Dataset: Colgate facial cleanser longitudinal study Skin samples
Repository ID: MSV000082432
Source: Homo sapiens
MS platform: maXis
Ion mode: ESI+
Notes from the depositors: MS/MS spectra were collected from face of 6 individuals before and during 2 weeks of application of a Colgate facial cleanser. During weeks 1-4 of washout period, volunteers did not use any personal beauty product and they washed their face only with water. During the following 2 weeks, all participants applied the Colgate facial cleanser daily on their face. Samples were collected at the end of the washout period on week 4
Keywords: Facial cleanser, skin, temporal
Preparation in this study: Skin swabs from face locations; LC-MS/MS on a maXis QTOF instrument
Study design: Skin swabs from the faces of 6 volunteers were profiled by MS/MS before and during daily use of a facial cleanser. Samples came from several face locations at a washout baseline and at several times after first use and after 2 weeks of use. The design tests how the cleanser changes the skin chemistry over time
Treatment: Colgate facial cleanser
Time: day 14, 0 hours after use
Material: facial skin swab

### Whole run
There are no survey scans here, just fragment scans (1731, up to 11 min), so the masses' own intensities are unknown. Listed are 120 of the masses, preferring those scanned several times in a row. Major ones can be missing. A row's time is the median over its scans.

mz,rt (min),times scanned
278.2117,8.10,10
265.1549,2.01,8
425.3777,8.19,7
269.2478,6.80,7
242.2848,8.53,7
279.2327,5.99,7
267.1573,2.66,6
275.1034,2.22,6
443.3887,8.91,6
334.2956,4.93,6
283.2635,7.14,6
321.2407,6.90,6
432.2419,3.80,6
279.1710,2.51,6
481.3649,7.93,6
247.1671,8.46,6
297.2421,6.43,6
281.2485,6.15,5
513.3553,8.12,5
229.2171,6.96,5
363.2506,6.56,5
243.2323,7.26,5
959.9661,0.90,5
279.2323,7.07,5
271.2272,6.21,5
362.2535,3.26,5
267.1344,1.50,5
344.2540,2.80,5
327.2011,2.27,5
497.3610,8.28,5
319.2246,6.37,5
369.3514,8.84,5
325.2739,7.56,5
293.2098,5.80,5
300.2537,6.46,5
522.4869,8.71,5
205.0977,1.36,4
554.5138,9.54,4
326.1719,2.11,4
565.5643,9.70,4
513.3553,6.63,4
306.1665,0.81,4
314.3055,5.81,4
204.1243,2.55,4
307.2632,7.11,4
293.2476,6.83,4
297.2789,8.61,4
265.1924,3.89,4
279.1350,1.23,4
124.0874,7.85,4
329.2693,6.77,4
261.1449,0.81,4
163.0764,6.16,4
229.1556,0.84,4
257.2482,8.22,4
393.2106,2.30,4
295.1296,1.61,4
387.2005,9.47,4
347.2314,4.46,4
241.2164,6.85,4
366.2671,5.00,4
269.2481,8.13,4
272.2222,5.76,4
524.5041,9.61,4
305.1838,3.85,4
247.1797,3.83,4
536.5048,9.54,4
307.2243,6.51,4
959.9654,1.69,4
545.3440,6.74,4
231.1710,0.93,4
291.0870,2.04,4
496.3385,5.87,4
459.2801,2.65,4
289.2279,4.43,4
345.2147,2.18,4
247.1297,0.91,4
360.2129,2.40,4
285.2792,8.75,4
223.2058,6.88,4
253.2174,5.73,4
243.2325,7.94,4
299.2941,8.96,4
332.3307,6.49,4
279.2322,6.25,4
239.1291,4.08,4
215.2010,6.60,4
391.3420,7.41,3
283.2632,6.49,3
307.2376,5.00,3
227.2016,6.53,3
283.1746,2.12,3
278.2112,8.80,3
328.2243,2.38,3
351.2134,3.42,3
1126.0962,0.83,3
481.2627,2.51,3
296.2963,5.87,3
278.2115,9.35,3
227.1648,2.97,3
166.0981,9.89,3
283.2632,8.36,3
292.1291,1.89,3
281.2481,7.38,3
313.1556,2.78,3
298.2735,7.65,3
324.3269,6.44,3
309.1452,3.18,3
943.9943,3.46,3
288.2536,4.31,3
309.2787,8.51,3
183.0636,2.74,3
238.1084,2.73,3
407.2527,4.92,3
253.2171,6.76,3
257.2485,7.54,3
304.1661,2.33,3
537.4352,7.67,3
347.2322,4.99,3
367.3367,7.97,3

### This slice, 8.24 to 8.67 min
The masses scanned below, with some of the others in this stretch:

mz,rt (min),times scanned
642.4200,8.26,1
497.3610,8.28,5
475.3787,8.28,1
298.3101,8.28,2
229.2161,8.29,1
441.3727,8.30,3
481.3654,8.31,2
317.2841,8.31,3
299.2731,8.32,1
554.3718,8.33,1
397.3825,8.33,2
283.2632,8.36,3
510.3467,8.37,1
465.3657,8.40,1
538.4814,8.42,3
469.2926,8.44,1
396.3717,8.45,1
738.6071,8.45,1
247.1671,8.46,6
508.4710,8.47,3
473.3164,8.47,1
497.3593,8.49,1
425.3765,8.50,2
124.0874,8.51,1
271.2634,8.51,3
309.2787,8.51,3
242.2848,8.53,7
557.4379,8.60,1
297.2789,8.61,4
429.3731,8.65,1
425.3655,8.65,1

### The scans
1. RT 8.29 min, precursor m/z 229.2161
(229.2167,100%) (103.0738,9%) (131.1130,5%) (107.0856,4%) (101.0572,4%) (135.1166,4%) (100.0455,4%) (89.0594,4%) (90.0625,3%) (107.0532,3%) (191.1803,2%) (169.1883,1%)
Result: The ion is C14H29O2+. Possibly formed in the source.

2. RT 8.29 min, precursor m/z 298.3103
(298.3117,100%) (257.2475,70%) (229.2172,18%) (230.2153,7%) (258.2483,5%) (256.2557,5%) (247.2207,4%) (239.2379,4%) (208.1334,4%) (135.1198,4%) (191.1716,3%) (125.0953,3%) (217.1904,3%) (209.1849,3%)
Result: Ion formula probably C19H40NO+.

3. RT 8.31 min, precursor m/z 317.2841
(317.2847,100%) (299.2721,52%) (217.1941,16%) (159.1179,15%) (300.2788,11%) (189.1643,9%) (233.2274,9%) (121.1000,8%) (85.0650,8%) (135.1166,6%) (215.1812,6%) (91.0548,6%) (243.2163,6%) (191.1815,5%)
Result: The ion is C22H37O+. A better scan would help confirm this.
Chance of each structure for C22H36O [M+H]+: 20-Methylpregn-5-en-3beta-ol, CC(C)C1CCC2C3CC=C4CC(O)CCC4(C)C3CCC12C 0.07; CCCC1CC2C(CCC3(C)C(O)CCC23)C2(C)CCCC=C12 0.03; other 0.90
Annotated peaks: 85.0650 C5H9O+; 91.0548 C7H7+; 121.1000 C9H13+; 135.1166 C10H15+; 159.1179 C12H15+; 189.1643 C14H21+; 217.1941 C16H25+; 233.2274 C17H29+ loss of C5H8O; 299.2721 C22H35+ loss of H2O; 317.2847 precursor

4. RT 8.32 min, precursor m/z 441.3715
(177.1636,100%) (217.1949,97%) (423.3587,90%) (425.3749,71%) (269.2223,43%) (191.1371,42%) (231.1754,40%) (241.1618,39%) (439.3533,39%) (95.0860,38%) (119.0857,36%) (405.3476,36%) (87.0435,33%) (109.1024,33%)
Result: Formula candidates: C30H49O2+, score 0.81; C25H49N2O4+, score 0.15. Assuming C30H49O2+: assigned product ions: 423.3587 C30H47O+, 405.3476 C30H45+, 231.1754 C16H23O+, 217.1949 C16H25+, 177.1636 C13H21+, 119.0857 C9H11+, 95.0860 C7H11+, 87.0435 C4H7O2+. Mass differences fit H2O to 423.3587.

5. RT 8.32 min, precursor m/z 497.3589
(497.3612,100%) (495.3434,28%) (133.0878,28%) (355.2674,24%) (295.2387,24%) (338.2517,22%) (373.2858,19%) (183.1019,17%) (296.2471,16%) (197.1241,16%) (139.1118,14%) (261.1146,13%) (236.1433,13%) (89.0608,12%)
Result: Ion formula probably C30H50NaO4+. Another ion of the same compound would help confirm this.

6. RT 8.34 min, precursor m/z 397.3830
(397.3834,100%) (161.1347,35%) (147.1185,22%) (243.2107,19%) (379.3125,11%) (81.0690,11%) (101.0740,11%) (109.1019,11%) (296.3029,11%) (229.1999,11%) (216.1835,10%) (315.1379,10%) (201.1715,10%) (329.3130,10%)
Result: The ion is C29H49+. A better scan would help confirm this.

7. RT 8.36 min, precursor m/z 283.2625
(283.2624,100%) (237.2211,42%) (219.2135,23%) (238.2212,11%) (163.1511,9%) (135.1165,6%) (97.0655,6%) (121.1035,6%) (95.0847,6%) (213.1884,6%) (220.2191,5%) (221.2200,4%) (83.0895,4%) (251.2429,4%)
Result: Likely the lipid FA 16:1 ethyl ester (C18H34O2, [M+H]+). A better scan would help confirm this.
Annotated peaks: 95.0847 C7H11+; 97.0655 C6H9O+; 135.1165 C10H15+; 237.2211 C16H29O+ loss of C2H6O; 283.2624 precursor

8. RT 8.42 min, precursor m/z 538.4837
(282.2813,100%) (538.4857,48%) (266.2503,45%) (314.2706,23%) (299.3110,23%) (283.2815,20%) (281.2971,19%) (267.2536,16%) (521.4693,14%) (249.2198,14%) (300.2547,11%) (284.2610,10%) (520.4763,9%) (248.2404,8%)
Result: Ion formula probably C33H64NO4+. A better scan would help confirm this.

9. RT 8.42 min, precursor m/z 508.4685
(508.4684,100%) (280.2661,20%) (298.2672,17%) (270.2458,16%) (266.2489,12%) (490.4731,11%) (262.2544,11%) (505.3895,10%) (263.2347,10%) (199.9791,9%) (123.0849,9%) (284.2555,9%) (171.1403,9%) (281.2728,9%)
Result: The ion is C32H62NO3+. A better scan would help confirm this.

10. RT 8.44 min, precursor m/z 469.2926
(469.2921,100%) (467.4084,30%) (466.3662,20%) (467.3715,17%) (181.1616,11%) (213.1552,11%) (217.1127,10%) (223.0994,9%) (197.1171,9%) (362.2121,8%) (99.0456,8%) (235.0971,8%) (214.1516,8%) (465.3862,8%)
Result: Ion formula probably C27H42NaO5+. Another ion of the same compound would help confirm this.

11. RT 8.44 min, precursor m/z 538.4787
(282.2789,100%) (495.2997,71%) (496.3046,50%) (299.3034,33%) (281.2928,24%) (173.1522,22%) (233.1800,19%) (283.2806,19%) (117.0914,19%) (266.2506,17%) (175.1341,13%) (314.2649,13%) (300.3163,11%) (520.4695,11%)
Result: Ion formula probably C33H64NO4+. A better scan would help confirm this.

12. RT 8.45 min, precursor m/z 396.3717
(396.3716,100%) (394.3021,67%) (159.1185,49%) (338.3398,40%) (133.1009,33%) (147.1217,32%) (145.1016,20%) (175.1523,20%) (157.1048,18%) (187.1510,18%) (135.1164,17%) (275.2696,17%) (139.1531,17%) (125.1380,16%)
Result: By mass alone: 145.1016 C11H13+, 135.1164 C10H15+, 133.1009 C10H13+.

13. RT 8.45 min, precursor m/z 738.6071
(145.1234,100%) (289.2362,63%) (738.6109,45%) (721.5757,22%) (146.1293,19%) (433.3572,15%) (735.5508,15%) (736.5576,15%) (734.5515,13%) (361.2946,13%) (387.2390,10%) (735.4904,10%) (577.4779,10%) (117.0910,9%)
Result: Ion formula probably C40H84NO10+. Another ion of the same compound would help confirm this.
Annotated peaks: 117.0910 C6H13O2+; 145.1234 C8H17O2+; 289.2362 C16H33O4+; 361.2946 C20H41O5+; 387.2390 C20H35O7+; 721.5757 C40H81O10+ loss of NH3; 738.6109 precursor

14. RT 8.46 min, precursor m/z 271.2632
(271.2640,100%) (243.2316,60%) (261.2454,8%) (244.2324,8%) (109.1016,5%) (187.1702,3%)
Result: C17H35O2+; most likely C17H34O2 as [M+H]+. No structure assigned. Likely class: Fatty Acyls.
Annotated peaks: 109.1016 C8H13+; 187.1702 C11H23O2+ loss of C6H12; 243.2316 C15H31O2+ loss of C2H4; 271.2640 precursor

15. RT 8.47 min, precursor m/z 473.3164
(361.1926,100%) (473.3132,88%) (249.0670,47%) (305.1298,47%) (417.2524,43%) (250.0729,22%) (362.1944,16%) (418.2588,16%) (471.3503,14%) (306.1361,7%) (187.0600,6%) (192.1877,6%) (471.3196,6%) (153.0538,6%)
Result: C29H46O3P+; most likely C29H45O3P as [M+H]+. No structure assigned. Likely class: Benzene and substituted derivatives.
Chance of each structure for C29H45O3P [M+H]+: CC(C)(C)c1ccc(OP(C)(=O)Oc2ccc(C(C)(C)C)cc2C(C)(C)C)c(C(C)(C)C)c1 0.25; bis(2,4-ditert-butylphenyl) methyl phosphite, COP(Oc1ccc(C(C)(C)C)cc1C(C)(C)C)Oc1ccc(C(C)(C)C)cc1C(C)(C)C 0.14; Cc1cc(C(C)(C)C)c(OP(O)Oc2ccc(C(C)(C)C)cc2C(C)(C)C)c(C(C)(C)C)c1 0.11; other 0.50
Annotated peaks: 249.0670 C13H14O3P+; 305.1298 C17H22O3P+; 361.1926 C21H30O3P+; 417.2524 C25H38O3P+ loss of C4H8; 473.3132 precursor

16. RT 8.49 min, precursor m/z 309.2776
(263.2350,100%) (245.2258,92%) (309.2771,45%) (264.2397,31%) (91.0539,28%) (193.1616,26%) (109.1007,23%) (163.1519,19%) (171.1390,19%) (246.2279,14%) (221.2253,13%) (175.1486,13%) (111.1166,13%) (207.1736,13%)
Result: Likely the lipid FA 18:2 ethyl ester (C20H36O2, [M+H]+).
Annotated peaks: 91.0539 C7H7+; 109.1007 C8H13+; 111.1166 C8H15+; 171.1390 C10H19O2+; 207.1736 C14H23O+; 221.2253 C16H29+ loss of C4H8O2; 245.2258 C18H29+; 263.2350 C18H31O+ loss of C2H6O; 309.2771 precursor

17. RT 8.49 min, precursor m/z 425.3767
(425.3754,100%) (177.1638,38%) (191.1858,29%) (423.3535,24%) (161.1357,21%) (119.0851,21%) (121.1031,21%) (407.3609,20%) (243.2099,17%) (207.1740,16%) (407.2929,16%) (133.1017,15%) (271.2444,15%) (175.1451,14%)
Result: The ion is C30H49O+.

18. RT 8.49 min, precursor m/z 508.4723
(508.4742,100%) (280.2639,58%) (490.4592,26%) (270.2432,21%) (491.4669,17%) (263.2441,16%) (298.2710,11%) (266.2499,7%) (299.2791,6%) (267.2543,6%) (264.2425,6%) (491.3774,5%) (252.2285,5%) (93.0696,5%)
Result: Likely the lipid Cer 32:2;O2 (C32H61NO3, [M+H]+).
Annotated peaks: 93.0696 C7H9+; 270.2432 C16H32NO2+; 280.2639 C18H34NO+; 490.4592 C32H60NO2+ loss of H2O; 508.4742 precursor

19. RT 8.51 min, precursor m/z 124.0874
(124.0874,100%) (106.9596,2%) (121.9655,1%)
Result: Ion formula probably C6H10N3+. A better scan would help confirm this.

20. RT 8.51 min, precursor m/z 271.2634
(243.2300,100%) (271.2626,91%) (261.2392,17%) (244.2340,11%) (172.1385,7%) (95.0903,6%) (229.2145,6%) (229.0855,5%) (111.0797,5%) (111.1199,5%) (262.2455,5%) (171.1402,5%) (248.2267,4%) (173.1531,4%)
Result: C17H35O2+; most likely C17H34O2 as [M+H]+. No structure assigned. Likely class: Fatty Acyls.
Annotated peaks: 111.0797 C7H11O+; 173.1531 C10H21O2+ loss of C7H14; 229.2145 C14H29O2+ loss of C3H6; 243.2300 C15H31O2+ loss of C2H4; 271.2626 precursor

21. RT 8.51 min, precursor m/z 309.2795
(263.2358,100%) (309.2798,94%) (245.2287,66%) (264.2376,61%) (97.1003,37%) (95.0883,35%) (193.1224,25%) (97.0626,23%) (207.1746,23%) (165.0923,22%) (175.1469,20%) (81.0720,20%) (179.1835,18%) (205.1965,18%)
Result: Likely the lipid FA 18:2 ethyl ester (C20H36O2, [M+H]+).

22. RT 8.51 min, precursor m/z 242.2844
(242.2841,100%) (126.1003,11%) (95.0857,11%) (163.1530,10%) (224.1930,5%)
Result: Ion formula probably C16H36N+.

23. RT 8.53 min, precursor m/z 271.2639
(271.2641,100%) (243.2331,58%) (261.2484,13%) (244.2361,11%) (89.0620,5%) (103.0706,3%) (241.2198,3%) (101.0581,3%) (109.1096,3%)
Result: Tentatively Ethyl pentadecanoate, CCCCCCCCCCCCCCC(=O)OCC or a related isomer (C17H34O2, [M+H]+). Likely class: Fatty Acyls. A better scan would help confirm this.
Annotated peaks: 243.2331 C15H31O2+ loss of C2H4; 271.2641 precursor

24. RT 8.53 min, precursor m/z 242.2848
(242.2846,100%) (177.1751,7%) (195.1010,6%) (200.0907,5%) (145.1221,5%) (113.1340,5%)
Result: Ion formula probably C16H36N+.

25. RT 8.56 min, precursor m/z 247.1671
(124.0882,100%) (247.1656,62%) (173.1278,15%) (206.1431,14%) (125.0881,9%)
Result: Ion formula probably C12H19N6+. A better scan would help confirm this.

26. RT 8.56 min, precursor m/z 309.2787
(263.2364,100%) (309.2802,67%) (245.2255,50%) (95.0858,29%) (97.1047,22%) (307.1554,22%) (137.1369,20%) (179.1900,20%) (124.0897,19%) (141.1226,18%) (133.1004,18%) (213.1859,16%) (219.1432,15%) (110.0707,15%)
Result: Likely the lipid FA 18:2 ethyl ester (C20H36O2, [M+H]+).

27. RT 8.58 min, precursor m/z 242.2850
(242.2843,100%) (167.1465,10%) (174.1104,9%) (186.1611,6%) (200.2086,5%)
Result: Ion formula probably C16H36N+.

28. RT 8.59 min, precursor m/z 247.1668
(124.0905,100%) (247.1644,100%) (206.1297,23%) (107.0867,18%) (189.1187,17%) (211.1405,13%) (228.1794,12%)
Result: Ion formula probably C12H19N6+. A better scan would help confirm this. Some main peaks are unassigned, so the spectrum may be mixed.

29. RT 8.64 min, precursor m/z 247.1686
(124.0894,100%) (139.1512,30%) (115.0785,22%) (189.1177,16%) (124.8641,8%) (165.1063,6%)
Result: Ion formula probably C16H23O2+.

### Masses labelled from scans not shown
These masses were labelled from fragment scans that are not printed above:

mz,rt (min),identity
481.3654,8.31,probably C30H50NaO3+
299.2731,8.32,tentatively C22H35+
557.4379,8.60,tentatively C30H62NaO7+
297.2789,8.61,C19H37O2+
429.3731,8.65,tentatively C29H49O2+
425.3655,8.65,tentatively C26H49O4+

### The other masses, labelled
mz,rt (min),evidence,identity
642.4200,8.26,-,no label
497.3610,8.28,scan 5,tentatively C30H50NaO4+
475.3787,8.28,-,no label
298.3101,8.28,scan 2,tentatively C19H40NO+
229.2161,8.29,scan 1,probably C14H29O2+
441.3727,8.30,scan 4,no label
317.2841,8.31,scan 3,probably C22H37O+
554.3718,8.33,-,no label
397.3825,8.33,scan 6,probably C29H49+
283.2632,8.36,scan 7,"likely FA 16:1 ethyl ester, C18H34O2 [M+H]+"
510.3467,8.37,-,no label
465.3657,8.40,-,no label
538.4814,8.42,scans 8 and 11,tentatively C33H64NO4+
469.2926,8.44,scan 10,tentatively C27H42NaO5+
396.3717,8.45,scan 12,no label
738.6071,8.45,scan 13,tentatively C40H84NO10+
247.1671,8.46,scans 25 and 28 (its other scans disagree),tentatively C12H19N6+
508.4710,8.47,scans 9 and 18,"likely Cer 32:2;O2, C32H61NO3 [M+H]+"
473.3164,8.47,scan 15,probably C29H45O3P [M+H]+
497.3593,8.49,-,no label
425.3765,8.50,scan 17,probably C30H49O+
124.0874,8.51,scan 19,tentatively C6H10N3+
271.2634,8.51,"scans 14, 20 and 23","tentatively Ethyl pentadecanoate or an isomer, C17H34O2 [M+H]+"
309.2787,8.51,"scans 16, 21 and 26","likely FA 18:2 ethyl ester, C20H36O2 [M+H]+"
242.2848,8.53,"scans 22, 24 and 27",tentatively C16H36N+